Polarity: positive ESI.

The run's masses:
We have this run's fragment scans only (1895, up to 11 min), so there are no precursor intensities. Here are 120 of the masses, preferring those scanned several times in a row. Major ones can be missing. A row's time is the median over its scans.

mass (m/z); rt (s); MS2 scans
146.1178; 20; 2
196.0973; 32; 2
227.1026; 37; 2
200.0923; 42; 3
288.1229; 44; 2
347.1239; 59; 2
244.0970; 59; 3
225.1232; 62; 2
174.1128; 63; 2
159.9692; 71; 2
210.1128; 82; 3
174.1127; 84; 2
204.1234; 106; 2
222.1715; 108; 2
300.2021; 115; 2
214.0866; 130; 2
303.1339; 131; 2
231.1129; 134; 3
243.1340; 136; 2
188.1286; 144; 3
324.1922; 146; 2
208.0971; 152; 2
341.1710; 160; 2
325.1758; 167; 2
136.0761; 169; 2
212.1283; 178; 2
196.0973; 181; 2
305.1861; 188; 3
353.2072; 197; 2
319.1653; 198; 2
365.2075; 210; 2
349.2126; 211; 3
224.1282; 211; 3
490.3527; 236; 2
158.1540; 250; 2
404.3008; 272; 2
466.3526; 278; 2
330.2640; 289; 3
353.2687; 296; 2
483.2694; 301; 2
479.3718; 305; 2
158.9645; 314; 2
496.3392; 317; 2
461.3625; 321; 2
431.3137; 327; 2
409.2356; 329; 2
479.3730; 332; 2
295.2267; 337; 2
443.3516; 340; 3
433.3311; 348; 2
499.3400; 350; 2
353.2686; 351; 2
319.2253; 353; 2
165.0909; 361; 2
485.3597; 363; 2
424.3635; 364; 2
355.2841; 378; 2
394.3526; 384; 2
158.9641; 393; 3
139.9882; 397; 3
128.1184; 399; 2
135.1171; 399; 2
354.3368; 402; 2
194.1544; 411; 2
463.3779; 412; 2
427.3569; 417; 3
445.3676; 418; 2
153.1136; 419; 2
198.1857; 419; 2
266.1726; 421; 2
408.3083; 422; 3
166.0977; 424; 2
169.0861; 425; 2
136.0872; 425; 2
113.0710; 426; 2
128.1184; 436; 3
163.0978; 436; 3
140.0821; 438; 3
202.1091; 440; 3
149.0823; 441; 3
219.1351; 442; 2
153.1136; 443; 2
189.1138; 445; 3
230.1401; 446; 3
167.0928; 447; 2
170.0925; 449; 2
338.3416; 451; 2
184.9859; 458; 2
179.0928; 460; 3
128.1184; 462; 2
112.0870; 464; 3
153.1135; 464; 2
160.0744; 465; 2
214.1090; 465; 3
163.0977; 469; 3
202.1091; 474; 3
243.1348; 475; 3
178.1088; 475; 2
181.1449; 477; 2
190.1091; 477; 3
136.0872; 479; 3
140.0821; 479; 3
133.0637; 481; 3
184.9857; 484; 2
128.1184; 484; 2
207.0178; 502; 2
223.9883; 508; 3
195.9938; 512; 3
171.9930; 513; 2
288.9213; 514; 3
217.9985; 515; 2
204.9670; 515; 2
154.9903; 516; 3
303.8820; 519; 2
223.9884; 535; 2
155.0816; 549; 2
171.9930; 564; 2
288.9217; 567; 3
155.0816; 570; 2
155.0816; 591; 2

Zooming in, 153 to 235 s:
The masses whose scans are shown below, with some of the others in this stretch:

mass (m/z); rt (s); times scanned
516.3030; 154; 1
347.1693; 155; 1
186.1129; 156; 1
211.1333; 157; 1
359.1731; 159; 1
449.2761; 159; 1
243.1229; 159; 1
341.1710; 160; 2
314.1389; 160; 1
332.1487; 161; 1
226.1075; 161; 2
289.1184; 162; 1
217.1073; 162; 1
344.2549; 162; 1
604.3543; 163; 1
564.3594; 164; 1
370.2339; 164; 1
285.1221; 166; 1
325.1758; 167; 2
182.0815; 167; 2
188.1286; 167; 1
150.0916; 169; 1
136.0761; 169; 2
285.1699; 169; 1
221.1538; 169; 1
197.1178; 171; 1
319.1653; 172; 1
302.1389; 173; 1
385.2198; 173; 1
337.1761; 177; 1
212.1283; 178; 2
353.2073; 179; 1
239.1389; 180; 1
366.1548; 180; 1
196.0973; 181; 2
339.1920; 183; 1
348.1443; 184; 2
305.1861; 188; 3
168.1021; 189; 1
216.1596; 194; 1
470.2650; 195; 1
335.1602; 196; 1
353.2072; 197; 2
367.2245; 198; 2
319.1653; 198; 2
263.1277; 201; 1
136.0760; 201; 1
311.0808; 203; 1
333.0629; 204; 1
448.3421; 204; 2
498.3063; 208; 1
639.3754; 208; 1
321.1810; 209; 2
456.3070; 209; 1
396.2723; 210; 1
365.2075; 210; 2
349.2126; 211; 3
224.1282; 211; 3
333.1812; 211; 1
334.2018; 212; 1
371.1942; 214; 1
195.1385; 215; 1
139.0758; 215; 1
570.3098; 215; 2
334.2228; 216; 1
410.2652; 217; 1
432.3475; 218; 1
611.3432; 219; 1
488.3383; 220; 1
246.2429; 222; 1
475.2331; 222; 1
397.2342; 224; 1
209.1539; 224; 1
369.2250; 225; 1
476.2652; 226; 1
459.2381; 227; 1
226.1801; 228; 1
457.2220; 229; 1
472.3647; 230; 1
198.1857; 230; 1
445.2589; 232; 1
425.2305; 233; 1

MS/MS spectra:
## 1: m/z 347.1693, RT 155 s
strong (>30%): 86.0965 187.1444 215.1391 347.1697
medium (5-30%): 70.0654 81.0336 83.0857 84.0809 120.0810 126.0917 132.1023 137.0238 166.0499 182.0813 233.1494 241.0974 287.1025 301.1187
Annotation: Fragments with one fitting formula: 132.1023 C6H14NO2+, 126.0917 C7H12NO+, 120.0810 C8H10N+, 86.0965 C5H12N+, 84.0809 C5H10N+, 83.0857 C6H11+, 81.0336 C5H5O+, 70.0654 C4H8N+.

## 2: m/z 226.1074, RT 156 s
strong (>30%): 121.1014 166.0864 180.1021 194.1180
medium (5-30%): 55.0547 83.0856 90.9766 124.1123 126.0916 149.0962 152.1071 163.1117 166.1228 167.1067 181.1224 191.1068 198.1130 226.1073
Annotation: Likely formula C11H15NO4 ([M+H]+, ion C11H16NO4+). Confidence 0.75.
Fragment ions: 55.0547: C4H7+ | 83.0856: C6H11+ | 121.1014: C9H13+ | 124.1123: C8H14N+ | 126.0916: C7H12NO+ | 149.0962: C10H13O+ (CH3NO3 lost) | 152.1071: C9H14NO+ (C2H2O3 lost) | 166.0864: C9H12NO2+ (C2H4O2 lost) | 167.1067: C10H15O2+ (CHNO2 lost) | 180.1021: C10H14NO2+ (CH2O2 lost) | 198.1130: C10H16NO3+ (CO lost) | 226.1073: precursor

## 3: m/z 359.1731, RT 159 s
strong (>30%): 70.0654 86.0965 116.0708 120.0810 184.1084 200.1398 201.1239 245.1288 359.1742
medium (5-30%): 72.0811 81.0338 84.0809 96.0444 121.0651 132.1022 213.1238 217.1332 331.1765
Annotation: Fragments with one fitting formula: 132.1022 C6H14NO2+, 121.0651 C8H9O+, 120.0810 C8H10N+, 116.0708 C5H10NO2+, 96.0444 C5H6NO+, 86.0965 C5H12N+, 84.0809 C5H10N+, 81.0338 C5H5O+, 72.0811 C4H10N+, 70.0654 C4H8N+.

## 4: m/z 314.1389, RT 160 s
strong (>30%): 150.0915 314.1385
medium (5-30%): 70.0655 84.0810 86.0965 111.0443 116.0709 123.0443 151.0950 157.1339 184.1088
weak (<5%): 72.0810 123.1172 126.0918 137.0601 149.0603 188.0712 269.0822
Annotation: The ion is C18H20NO4+. Confidence 0.99.
Candidates for C18H21NO5 [M+H-H2O]+, with the chance of each: CN(CC(O)c1ccc(O)cc1)C(=O)CCc1ccc(O)c(O)c1 (in silico) (0.12) | CNCC(O)c1ccc(OC(=O)CCc2ccc(O)c(O)c2)cc1 (in silico) (0.03) | something else (0.85)
Fragment ions: 70.0655: C4H8N+ | 72.0810: C4H10N+ | 84.0810: C5H10N+ | 86.0965: C5H12N+ | 111.0443: C6H7O2+ | 116.0709: C5H10NO2+ | 123.0443: C7H7O2+ | 149.0603: C9H9O2+ | 150.0915: C9H12NO+ | 314.1385: precursor

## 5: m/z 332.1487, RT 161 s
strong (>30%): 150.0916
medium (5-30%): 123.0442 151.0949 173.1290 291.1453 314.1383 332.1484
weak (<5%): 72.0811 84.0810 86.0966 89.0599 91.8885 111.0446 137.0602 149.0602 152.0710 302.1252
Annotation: Likely formula C18H21NO5 ([M+H]+, ion C18H22NO5+). Confidence 0.89.
Fragment ions: 84.0810: C5H10N+ | 86.0966: C5H12N+ | 123.0442: C7H7O2+ | 137.0602: C8H9O2+ | 149.0602: C9H9O2+ | 150.0916: C9H12NO+ | 314.1383: C18H20NO4+ (H2O lost) | 332.1484: precursor

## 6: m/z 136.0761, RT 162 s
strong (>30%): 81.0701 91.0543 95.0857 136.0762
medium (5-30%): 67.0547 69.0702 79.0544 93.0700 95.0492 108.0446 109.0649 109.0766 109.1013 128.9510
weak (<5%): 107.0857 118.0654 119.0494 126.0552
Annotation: The ion is C8H10NO+. Confidence 1.00.
Fragment ions: 67.0547: C5H7+ (C3H3NO lost) | 69.0702: C5H9+ (C3HNO lost) | 79.0544: C6H7+ (C2H3NO lost) | 81.0701: C6H9+ (C2HNO lost) | 91.0543: C7H7+ (CH3NO lost) | 93.0700: C7H9+ (HNCO lost) | 95.0492: C6H7O+ (C2H3N lost) | 108.0446: C6H6NO+ (C2H4 lost) | 109.0649: C7H9O+ (HCN lost) | 118.0654: C8H8N+ (H2O lost) | 119.0494: C8H7O+ (NH3 lost) | 136.0762: precursor

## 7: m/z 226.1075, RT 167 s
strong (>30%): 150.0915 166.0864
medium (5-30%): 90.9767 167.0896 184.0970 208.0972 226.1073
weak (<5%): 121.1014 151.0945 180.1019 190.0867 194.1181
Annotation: Likely formula C11H15NO4 ([M+H]+, ion C11H16NO4+). Confidence 0.93.
Candidates for C11H15NO4 [M+H]+, with the chance of each: O=C(O)CCCCn1cccc1C(=O)CO (in silico) (0.12) | something else (0.88)
Fragment ions: 121.1014: C9H13+ | 150.0915: C9H12NO+ (C2H4O3 lost) | 166.0864: C9H12NO2+ (C2H4O2 lost) | 180.1019: C10H14NO2+ (CH2O2 lost) | 184.0970: C9H14NO3+ (C2H2O lost) | 208.0972: C11H14NO3+ (H2O lost) | 226.1073: precursor

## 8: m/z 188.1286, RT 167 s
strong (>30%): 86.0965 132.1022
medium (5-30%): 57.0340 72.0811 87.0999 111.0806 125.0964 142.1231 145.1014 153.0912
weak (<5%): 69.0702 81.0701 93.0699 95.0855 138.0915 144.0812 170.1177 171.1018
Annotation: The ion is C9H18NO3+. Confidence 1.00. Likely class: Carboxylic acids and derivatives.
Fragment ions: 57.0340: C3H5O+ | 69.0702: C5H9+ | 72.0811: C4H10N+ | 86.0965: C5H12N+ | 93.0699: C7H9+ | 95.0855: C7H11+ (C2H7NO3 lost) | 111.0806: C7H11O+ (C2H7NO2 lost) | 125.0964: C8H13O+ (CH5NO2 lost) | 132.1022: C6H14NO2+ (C3H4O lost) | 138.0915: C8H12NO+ | 142.1231: C8H16NO+ (CH2O2 lost) | 153.0912: C9H13O2+ (H2O + NH3 lost) | 170.1177: C9H16NO2+ (H2O lost)

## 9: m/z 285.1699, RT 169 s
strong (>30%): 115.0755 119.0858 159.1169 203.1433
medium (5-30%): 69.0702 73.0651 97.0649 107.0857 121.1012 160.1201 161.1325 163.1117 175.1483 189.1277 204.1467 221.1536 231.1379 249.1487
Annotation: The ion is C15H25O5+. Confidence 0.99.
Fragment ions: 69.0702: C5H9+ | 73.0651: C4H9O+ | 97.0649: C6H9O+ | 107.0857: C8H11+ | 115.0755: C6H11O2+ | 119.0858: C9H11+ | 121.1012: C9H13+ | 159.1169: C12H15+ | 161.1325: C12H17+ | 163.1117: C11H15O+ | 175.1483: C13H19+ | 189.1277: C13H17O+ | 203.1433: C14H19O+ | 221.1536: C14H21O2+ (CH2O2 + H2O lost) | 231.1379: C15H19O2+ (3 H2O lost) | 249.1487: C15H21O3+ (2 H2O lost)

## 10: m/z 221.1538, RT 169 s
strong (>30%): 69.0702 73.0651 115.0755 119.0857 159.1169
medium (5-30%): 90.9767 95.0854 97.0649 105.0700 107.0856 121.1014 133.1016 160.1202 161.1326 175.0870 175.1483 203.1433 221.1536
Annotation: The ion is C14H21O2+. Confidence 1.00.
Fragment ions: 69.0702: C5H9+ | 73.0651: C4H9O+ | 95.0854: C7H11+ | 97.0649: C6H9O+ | 105.0700: C8H9+ | 107.0856: C8H11+ | 115.0755: C6H11O2+ | 119.0857: C9H11+ | 121.1014: C9H13+ | 133.1016: C10H13+ (C4H8O2 lost) | 159.1169: C12H15+ (C2H6O2 lost) | 161.1326: C12H17+ (C2H4O2 lost) | 175.1483: C13H19+ (CH2O2 lost) | 203.1433: C14H19O+ (H2O lost) | 221.1536: precursor

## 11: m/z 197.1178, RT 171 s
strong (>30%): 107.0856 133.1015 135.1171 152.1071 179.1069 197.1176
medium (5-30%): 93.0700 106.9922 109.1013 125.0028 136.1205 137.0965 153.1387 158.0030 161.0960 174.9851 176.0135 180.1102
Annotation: The ion is C11H17O3+. Confidence 0.92.
Candidates for C11H16O3 [M+H]+, with the chance of each: Loliolide, CC1(C)CC(O)CC2(C)OC(=O)C=C12 (0.19) | something else (0.81)
Fragment ions: 93.0700: C7H9+ | 107.0856: C8H11+ (C3H6O3 lost) | 109.1013: C8H13+ (C3H4O3 lost) | 133.1015: C10H13+ (CH2O2 + H2O lost) | 135.1171: C10H15+ (CH2O3 lost) | 137.0965: C9H13O+ (C2H4O2 lost) | 161.0960: C11H13O+ (2 H2O lost) | 179.1069: C11H15O2+ (H2O lost) | 197.1176: precursor

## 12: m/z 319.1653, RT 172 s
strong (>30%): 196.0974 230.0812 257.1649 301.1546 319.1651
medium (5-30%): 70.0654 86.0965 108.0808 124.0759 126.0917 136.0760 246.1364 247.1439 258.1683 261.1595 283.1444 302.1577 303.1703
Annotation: Likely formula C17H22N2O4 ([M+H]+, ion C17H23N2O4+). Confidence 0.81.
Fragment ions: 70.0654: C4H8N+ | 86.0965: C5H12N+ | 108.0808: C7H10N+ | 124.0759: C7H10NO+ | 126.0917: C7H12NO+ | 136.0760: C8H10NO+ | 196.0974: C10H14NO3+ | 230.0812: C13H12NO3+ (C4H11NO lost) | 246.1364: C14H18N2O2+• | 247.1439: C14H19N2O2+ (C3H4O2 lost) | 257.1649: C16H21N2O+ (CH2O3 lost) | 261.1595: C15H21N2O2+ (C2H2O2 lost) | 283.1444: C17H19N2O2+ (2 H2O lost) | 301.1546: C17H21N2O3+ (H2O lost) | 319.1651: precursor

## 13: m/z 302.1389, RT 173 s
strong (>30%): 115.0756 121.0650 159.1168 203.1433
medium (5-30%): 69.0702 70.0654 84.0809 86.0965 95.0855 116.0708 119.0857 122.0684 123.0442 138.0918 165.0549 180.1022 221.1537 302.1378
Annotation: Appears at about the same time as scan 12, and together they fit one molecule, C17H22N2O4, as [M+H]+ there and [M+H-NH3]+ here. Going by this scan only: Tentatively Dihydro-N-Caffeoyltyramine, O=C(CCc1ccc(O)c(O)c1)NCCc1ccc(O)cc1 (C17H19NO4, [M+H]+). Confidence 0.69.
Candidates for C17H19NO4 [M+H]+, with the chance of each: Dihydro-N-Caffeoyltyramine, O=C(CCc1ccc(O)c(O)c1)NCCc1ccc(O)cc1 (0.69) | something else (0.31)
Fragment ions: 69.0702: C5H9+ | 70.0654: C4H8N+ | 84.0809: C5H10N+ | 86.0965: C5H12N+ | 95.0855: C7H11+ | 115.0756: C6H11O2+ | 116.0708: C5H10NO2+ | 119.0857: C9H11+ | 121.0650: C8H9O+ | 123.0442: C7H7O2+ | 138.0918: C8H12NO+ | 159.1168: C12H15+ | 165.0549: C9H9O3+ | 180.1022: C10H14NO2+ | 203.1433: C14H19O+ (C3HNO3 lost) | 302.1378: precursor

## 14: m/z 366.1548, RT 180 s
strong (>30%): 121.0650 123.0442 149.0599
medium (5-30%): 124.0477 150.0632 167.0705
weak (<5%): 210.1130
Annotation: Likely formula C18H20O7 ([M+NH4]+, ion C18H24NO7+). Confidence 0.93.
Fragment ions: 121.0650: C8H9O+ | 123.0442: C7H7O2+ | 149.0599: C9H9O2+ | 167.0705: C9H11O3+ | 210.1130: C11H16NO3+

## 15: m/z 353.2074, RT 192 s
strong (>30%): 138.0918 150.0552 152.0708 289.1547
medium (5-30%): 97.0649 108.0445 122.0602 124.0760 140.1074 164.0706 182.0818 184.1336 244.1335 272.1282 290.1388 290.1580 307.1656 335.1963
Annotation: Tentative composition C18H29N2O5+. Confidence 0.56.
Fragment ions: 97.0649: C6H9O+ | 108.0445: C6H6NO+ | 122.0602: C7H8NO+ | 124.0760: C7H10NO+ | 138.0918: C8H12NO+ | 140.1074: C8H14NO+ | 150.0552: C8H8NO2+ | 152.0708: C8H10NO2+ | 164.0706: C9H10NO2+ | 182.0818: C9H12NO3+ | 184.1336: C10H18NO2+ | 244.1335: C15H18NO2+ | 272.1282: C16H18NO3+ | 289.1547: C16H21N2O3+ | 290.1388: C16H20NO4+ | 307.1656: C16H23N2O4+ (C2H6O lost) | 335.1963: C18H27N2O4+ (H2O lost)

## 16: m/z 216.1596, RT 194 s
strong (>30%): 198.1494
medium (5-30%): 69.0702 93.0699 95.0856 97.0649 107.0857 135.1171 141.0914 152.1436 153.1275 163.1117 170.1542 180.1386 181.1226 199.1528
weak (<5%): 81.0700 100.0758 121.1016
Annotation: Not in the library, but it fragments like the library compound (CCCC(C)CC(CN)CC(=O)O) offset by +27.9949 = +CO. Formula C11H21NO3, [M+H]+. The formula is firmer than the structure.
Fragment ions: 69.0702: C5H9+ | 81.0700: C6H9+ | 93.0699: C7H9+ | 95.0856: C7H11+ | 97.0649: C6H9O+ | 100.0758: C5H10NO+ | 107.0857: C8H11+ | 135.1171: C10H15+ | 152.1436: C10H18N+ (CH2O2 + H2O lost) | 153.1275: C10H17O+ (CH5NO2 lost) | 163.1117: C11H15O+ (2 H2O + NH3 lost) | 170.1542: C10H20NO+ (CH2O2 lost) | 180.1386: C11H18NO+ (2 H2O lost) | 181.1226: C11H17O2+ (H2O + NH3 lost) | 198.1494: C11H20NO2+ (H2O lost)

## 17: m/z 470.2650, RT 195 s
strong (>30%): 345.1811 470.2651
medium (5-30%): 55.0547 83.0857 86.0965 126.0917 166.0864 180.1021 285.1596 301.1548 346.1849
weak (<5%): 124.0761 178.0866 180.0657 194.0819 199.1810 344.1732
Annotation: The ion is C26H36N3O5+. Possibly formed in the source. Confidence 0.90.
Fragment ions: 55.0547: C4H7+ | 83.0857: C6H11+ | 86.0965: C5H12N+ | 126.0917: C7H12NO+ | 166.0864: C9H12NO2+ | 178.0866: C10H12NO2+ | 180.1021: C10H14NO2+ | 285.1596: C17H21N2O2+ | 301.1548: C17H21N2O3+ | 345.1811: C19H25N2O4+ | 470.2651: precursor

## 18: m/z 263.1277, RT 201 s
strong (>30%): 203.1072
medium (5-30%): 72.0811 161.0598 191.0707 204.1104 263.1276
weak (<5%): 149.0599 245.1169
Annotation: The ion is C15H19O4+. Confidence 1.00.
Fragment ions: 161.0598: C10H9O2+ | 191.0707: C11H11O3+ (C4H8O lost) | 203.1072: C13H15O2+ (C2H4O2 lost) | 245.1169: C15H17O3+ (H2O lost) | 263.1276: precursor

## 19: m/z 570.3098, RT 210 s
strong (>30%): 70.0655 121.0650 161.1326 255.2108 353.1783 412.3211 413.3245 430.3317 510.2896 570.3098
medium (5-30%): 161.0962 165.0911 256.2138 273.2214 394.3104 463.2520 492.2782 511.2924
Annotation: Likely formula C29H47NO8S ([M+H]+, ion C29H48NO8S+). Confidence 0.94. Likely class: Steroids and steroid derivatives.
Fragment ions: 70.0655: C4H8N+ | 121.0650: C8H9O+ | 161.0962: C11H13O+ | 161.1326: C12H17+ | 165.0911: C10H13O2+ | 255.2108: C19H27+ | 273.2214: C19H29O+ | 353.1783: C19H29O4S+ | 394.3104: C27H40NO+ | 412.3211: C27H42NO2+ | 430.3317: C27H44NO3+ | 463.2520: C26H39O5S+ | 492.2782: C27H42NO5S+ (C2H6O3 lost) | 510.2896: C27H44NO6S+ (C2H4O2 lost) | 570.3098: precursor

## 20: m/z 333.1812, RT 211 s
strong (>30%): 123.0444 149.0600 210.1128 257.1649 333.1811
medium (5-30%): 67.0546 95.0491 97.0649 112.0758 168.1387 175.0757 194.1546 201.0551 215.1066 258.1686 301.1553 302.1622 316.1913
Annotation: Likely formula C18H24N2O4 ([M+H]+, ion C18H25N2O4+). This scan alone may not settle the call. Confidence 0.85.
Fragment ions: 67.0546: C5H7+ | 95.0491: C6H7O+ | 97.0649: C6H9O+ | 112.0758: C6H10NO+ | 123.0444: C7H7O2+ | 149.0600: C9H9O2+ | 168.1387: C10H18NO+ | 175.0757: C11H11O2+ | 194.1546: C12H20NO+ | 201.0551: C12H9O3+ | 210.1128: C11H16NO3+ | 215.1066: C14H15O2+ | 257.1649: C16H21N2O+ (C2H4O3 lost) | 301.1553: C17H21N2O3+ (CH4O lost) | 302.1622: C17H22N2O3+• | 333.1811: precursor

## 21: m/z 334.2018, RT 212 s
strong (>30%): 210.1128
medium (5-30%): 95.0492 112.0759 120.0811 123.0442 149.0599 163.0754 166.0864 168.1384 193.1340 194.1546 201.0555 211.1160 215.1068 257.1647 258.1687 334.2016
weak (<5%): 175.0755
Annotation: The ion is C19H28NO4+. Confidence 0.99.
Fragment ions: 95.0492: C6H7O+ | 112.0759: C6H10NO+ | 120.0811: C8H10N+ | 123.0442: C7H7O2+ | 149.0599: C9H9O2+ | 163.0754: C10H11O2+ | 166.0864: C9H12NO2+ | 168.1384: C10H18NO+ | 175.0755: C11H11O2+ | 194.1546: C12H20NO+ | 210.1128: C11H16NO3+ | 215.1068: C14H15O2+ | 334.2016: precursor

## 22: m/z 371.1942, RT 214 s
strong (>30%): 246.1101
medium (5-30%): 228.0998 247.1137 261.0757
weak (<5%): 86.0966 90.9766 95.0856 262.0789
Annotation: Tentative composition C19H28N2NaO4+. Confidence 0.55.
Fragment ions: 86.0966: C5H12N+ | 228.0998: C12H15NNaO2+ | 246.1101: C12H17NNaO3+

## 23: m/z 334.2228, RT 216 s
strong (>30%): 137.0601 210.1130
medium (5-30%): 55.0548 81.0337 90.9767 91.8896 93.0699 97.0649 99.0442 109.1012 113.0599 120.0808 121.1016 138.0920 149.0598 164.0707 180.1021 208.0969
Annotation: Tentative composition C16H32NO6+. The call may need more than this one scan. Some main peaks are unassigned, so the spectrum may be mixed.

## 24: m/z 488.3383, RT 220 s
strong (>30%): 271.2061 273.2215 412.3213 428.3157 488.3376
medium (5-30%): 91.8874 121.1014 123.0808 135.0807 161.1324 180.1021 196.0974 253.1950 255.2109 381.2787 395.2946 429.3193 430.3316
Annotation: [M+H]+ of C29H45NO5; a weak lead is CC(=O)OC1CCC2(C)C(CCC3C2CCC2(C)C3CC3OC4(OCC(C)CC4=NO)C(C)C32)C1 or something close to it. Confidence 0.51. Likely class: Steroids and steroid derivatives.
Candidates for C29H45NO5 [M+H]+, with the chance of each: CC(=O)OC1CCC2(C)C(CCC3C2CCC2(C)C3CC3OC4(OCC(C)CC4=NO)C(C)C32)C1 (0.16) | CC(=O)OC1CCC2(C)C(CCC3C2CCC2(C)C3CC3OC4(CC(C)CO4)C(=NO)C(C)C32)C1 (0.04) | something else (0.80)
Fragment ions: 121.1014: C9H13+ | 123.0808: C8H11O+ | 135.0807: C9H11O+ | 161.1324: C12H17+ | 180.1021: C10H14NO2+ | 196.0974: C10H14NO3+ | 253.1950: C19H25+ | 255.2109: C19H27+ | 271.2061: C19H27O+ | 273.2215: C19H29O+ | 381.2787: C26H37O2+ | 395.2946: C27H39O2+ (C2H7NO3 lost) | 412.3213: C27H42NO2+ (C2H4O3 lost) | 428.3157: C27H42NO3+ (C2H4O2 lost) | 430.3316: C27H44NO3+ (C2H2O2 lost) | 488.3376: precursor

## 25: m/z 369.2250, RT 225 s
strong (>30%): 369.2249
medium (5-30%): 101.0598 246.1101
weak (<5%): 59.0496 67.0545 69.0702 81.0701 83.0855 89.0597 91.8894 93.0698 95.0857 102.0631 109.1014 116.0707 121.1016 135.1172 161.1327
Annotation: Likely formula C18H34O6 ([M+Na]+, ion C18H34NaO6+). This ion alone may not settle the call. Confidence 0.91.
Fragment ions: 59.0496: C3H7O+ | 93.0698: C7H9+ | 101.0598: C5H9O2+ | 109.1014: C8H13+ | 161.1327: C12H17+ | 369.2249: precursor

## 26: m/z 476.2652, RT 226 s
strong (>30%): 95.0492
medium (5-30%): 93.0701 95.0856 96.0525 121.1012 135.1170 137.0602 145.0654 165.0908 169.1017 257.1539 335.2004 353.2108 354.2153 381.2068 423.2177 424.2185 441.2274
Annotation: Tentative composition C26H38NO7+. This ion alone may not settle the call. Confidence 0.55.
Fragment ions: 93.0701: C7H9+ | 95.0492: C6H7O+ | 95.0856: C7H11+ | 121.1012: C9H13+ | 135.1170: C10H15+ | 137.0602: C8H9O2+ | 145.0654: C10H9O+ | 165.0908: C10H13O2+ | 169.1017: C13H13+ | 257.1539: C17H21O2+ | 335.2004: C23H27O2+ | 353.2108: C23H29O3+ | 381.2068: C24H29O4+ | 423.2177: C26H31O5+ (2 H2O + NH3 lost) | 441.2274: C26H33O6+ (H2O + NH3 lost)

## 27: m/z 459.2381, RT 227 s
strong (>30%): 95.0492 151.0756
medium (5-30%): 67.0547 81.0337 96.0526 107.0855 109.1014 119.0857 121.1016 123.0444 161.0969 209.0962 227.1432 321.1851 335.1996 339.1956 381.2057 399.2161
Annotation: Tentative composition C26H35O7+. Confidence 0.89.
Candidates for C26H38O9 [M+H-2H2O]+, with the chance of each: C=CC1(C)CC(=O)C2(O)C(C)(O1)C(OC(C)=O)C(OC(C)=O)C1C(C)(C)CCC(OC(C)=O)C12C (0.14) | something else (0.86)
Fragment ions: 67.0547: C5H7+ | 81.0337: C5H5O+ | 95.0492: C6H7O+ | 107.0855: C8H11+ | 109.1014: C8H13+ | 119.0857: C9H11+ | 121.1016: C9H13+ | 123.0444: C7H7O2+ | 151.0756: C9H11O2+ | 161.0969: C11H13O+ | 209.0962: C15H13O+ | 227.1432: C16H19O+ | 321.1851: C22H25O2+ | 339.1956: C22H27O3+ | 381.2057: C24H29O4+ (C2H6O3 lost) | 399.2161: C24H31O5+ (C2H4O2 lost)

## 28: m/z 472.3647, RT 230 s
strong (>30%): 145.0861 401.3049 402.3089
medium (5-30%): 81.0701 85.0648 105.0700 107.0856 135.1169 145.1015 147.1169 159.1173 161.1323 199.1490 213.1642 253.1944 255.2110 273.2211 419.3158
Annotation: Likely formula C26H46O6 ([M+NH4]+, ion C26H50NO6+). Confidence 0.85.
Candidates for C26H46O6 [M+NH4]+, with the chance of each: 27-Norcholestanehexol, CC(CCC(O)C(O)CO)C1CCC2C3C(O)CC4CC(O)CCC4(C)C3CC(O)C12C (0.44) | something else (0.56)
Fragment ions: 81.0701: C6H9+ | 85.0648: C5H9O+ | 105.0700: C8H9+ | 107.0856: C8H11+ | 135.1169: C10H15+ | 145.0861: C7H13O3+ | 145.1015: C11H13+ | 147.1169: C11H15+ | 159.1173: C12H15+ | 161.1323: C12H17+ | 199.1490: C15H19+ | 213.1642: C16H21+ | 255.2110: C19H27+ | 401.3049: C26H41O3+ | 419.3158: C26H43O4+ (2 H2O + NH3 lost)

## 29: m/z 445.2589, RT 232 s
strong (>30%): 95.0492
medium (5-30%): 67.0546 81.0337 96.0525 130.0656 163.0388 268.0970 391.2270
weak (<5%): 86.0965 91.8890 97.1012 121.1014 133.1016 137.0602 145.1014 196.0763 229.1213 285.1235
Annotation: Tentative composition C26H37O6+. Confidence 0.76.
Fragment ions: 67.0546: C5H7+ | 81.0337: C5H5O+ | 95.0492: C6H7O+ | 97.1012: C7H13+ | 121.1014: C9H13+ | 163.0388: C9H7O3+ | 391.2270: C26H31O3+ (3 H2O lost)

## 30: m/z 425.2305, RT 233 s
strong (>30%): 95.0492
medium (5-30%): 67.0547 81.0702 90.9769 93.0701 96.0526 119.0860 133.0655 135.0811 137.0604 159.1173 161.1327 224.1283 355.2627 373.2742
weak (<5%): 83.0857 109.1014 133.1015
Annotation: Fragments with one fitting formula: 161.1327 C12H17+, 159.1173 C12H15+, 137.0604 C8H9O2+, 135.0811 C9H11O+, 119.0860 C9H11+, 95.0492 C6H7O+, 93.0701 C7H9+, 81.0702 C6H9+, 67.0547 C5H7+.

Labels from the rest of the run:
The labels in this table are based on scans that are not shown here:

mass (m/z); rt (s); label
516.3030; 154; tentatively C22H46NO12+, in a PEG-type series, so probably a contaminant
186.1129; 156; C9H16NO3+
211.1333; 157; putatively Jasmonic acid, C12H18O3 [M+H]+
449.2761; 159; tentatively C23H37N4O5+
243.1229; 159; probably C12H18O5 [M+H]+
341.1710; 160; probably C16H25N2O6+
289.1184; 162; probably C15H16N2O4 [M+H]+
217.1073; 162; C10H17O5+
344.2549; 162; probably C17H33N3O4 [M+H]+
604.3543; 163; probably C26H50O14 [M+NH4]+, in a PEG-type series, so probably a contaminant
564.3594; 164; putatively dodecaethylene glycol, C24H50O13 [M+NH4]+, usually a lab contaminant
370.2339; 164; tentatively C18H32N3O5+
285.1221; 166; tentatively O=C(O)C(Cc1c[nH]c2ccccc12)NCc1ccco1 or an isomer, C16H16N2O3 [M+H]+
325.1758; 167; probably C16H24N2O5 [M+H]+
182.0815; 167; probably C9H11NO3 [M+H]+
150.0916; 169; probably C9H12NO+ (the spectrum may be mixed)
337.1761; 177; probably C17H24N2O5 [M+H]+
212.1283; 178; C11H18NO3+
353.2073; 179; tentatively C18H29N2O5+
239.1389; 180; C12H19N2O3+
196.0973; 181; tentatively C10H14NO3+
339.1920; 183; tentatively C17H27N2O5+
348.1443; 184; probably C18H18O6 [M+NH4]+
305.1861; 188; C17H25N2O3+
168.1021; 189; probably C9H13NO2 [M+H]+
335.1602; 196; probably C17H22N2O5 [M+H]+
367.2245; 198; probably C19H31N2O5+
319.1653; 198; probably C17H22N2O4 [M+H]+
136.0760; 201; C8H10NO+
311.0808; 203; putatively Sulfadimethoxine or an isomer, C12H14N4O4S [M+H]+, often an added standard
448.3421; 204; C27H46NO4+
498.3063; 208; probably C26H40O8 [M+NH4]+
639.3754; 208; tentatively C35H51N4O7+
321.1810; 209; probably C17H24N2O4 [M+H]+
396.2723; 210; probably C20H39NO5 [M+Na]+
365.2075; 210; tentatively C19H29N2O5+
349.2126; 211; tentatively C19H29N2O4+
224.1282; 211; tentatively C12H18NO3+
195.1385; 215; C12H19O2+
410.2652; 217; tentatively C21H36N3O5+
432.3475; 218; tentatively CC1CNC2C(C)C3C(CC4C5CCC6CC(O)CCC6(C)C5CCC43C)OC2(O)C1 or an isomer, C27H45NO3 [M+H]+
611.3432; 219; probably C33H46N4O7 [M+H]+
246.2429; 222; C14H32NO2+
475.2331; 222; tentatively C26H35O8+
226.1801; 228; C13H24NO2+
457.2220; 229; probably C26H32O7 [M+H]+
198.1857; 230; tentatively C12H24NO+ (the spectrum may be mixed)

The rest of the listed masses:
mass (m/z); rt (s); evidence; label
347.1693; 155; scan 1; no label
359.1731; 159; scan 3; no label
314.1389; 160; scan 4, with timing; probably [M+H-H2O]+ of the molecule that gives 332.1487 (C18H21NO5)
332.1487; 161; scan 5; probably C18H21NO5 [M+H]+
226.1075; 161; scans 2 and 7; probably C11H15NO4 [M+H]+
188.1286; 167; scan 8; C9H18NO3+
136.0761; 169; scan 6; C8H10NO+
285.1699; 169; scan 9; C15H25O5+
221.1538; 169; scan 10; C14H21O2+
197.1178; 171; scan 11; C11H17O3+
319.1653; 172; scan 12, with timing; probably [M+NH4]+ of the molecule that gives 302.1389 (tentatively Dihydro-N-Caffeoyltyramine)
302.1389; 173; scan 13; tentatively Dihydro-N-Caffeoyltyramine, C17H19NO4 [M+H]+
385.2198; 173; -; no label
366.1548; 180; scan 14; probably C18H20O7 [M+NH4]+
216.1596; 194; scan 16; probably C11H21NO3 [M+H]+
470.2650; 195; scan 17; probably C26H36N3O5+
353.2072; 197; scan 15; tentatively C18H29N2O5+
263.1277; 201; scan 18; C15H19O4+
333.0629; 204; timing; probably [M+Na]+ of the molecule that gives 311.0808 (putatively Sulfadimethoxine or an isomer), often an added standard
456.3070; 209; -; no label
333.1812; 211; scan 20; probably C18H24N2O4 [M+H]+
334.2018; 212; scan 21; C19H28NO4+
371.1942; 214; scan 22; tentatively C19H28N2NaO4+
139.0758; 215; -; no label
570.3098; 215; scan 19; probably C29H47NO8S [M+H]+
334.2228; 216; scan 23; tentatively C16H32NO6+ (the spectrum may be mixed)
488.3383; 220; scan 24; tentatively CC(=O)OC1CCC2(C)C(CCC3C2CCC2(C)C3CC3OC4(OCC(C)CC4=NO)C(C)C32)C1 or an isomer, C29H45NO5 [M+H]+
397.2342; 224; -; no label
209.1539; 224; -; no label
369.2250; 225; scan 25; probably C18H34O6 [M+Na]+
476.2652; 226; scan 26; tentatively C26H38NO7+
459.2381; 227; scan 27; tentatively C26H35O7+
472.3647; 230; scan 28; probably C26H46O6 [M+NH4]+
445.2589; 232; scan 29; tentatively C26H37O6+
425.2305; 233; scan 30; no label

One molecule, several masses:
- At 161 s, 2 masses probably come from one molecule, C18H21NO5: 332.1487 [M+H]+ and 314.1389 [M+H-H2O]+.
- At 173 s, 2 masses probably come from one molecule, tentatively Dihydro-N-Caffeoyltyramine (C17H19NO4): 302.1389 [M+H]+ and 319.1653 [M+NH4]+.
- At 203 s, 2 masses probably come from one molecule, putatively Sulfadimethoxine or an isomer (C12H14N4O4S), often an added standard: 311.0808 [M+H]+ and 333.0629 [M+Na]+.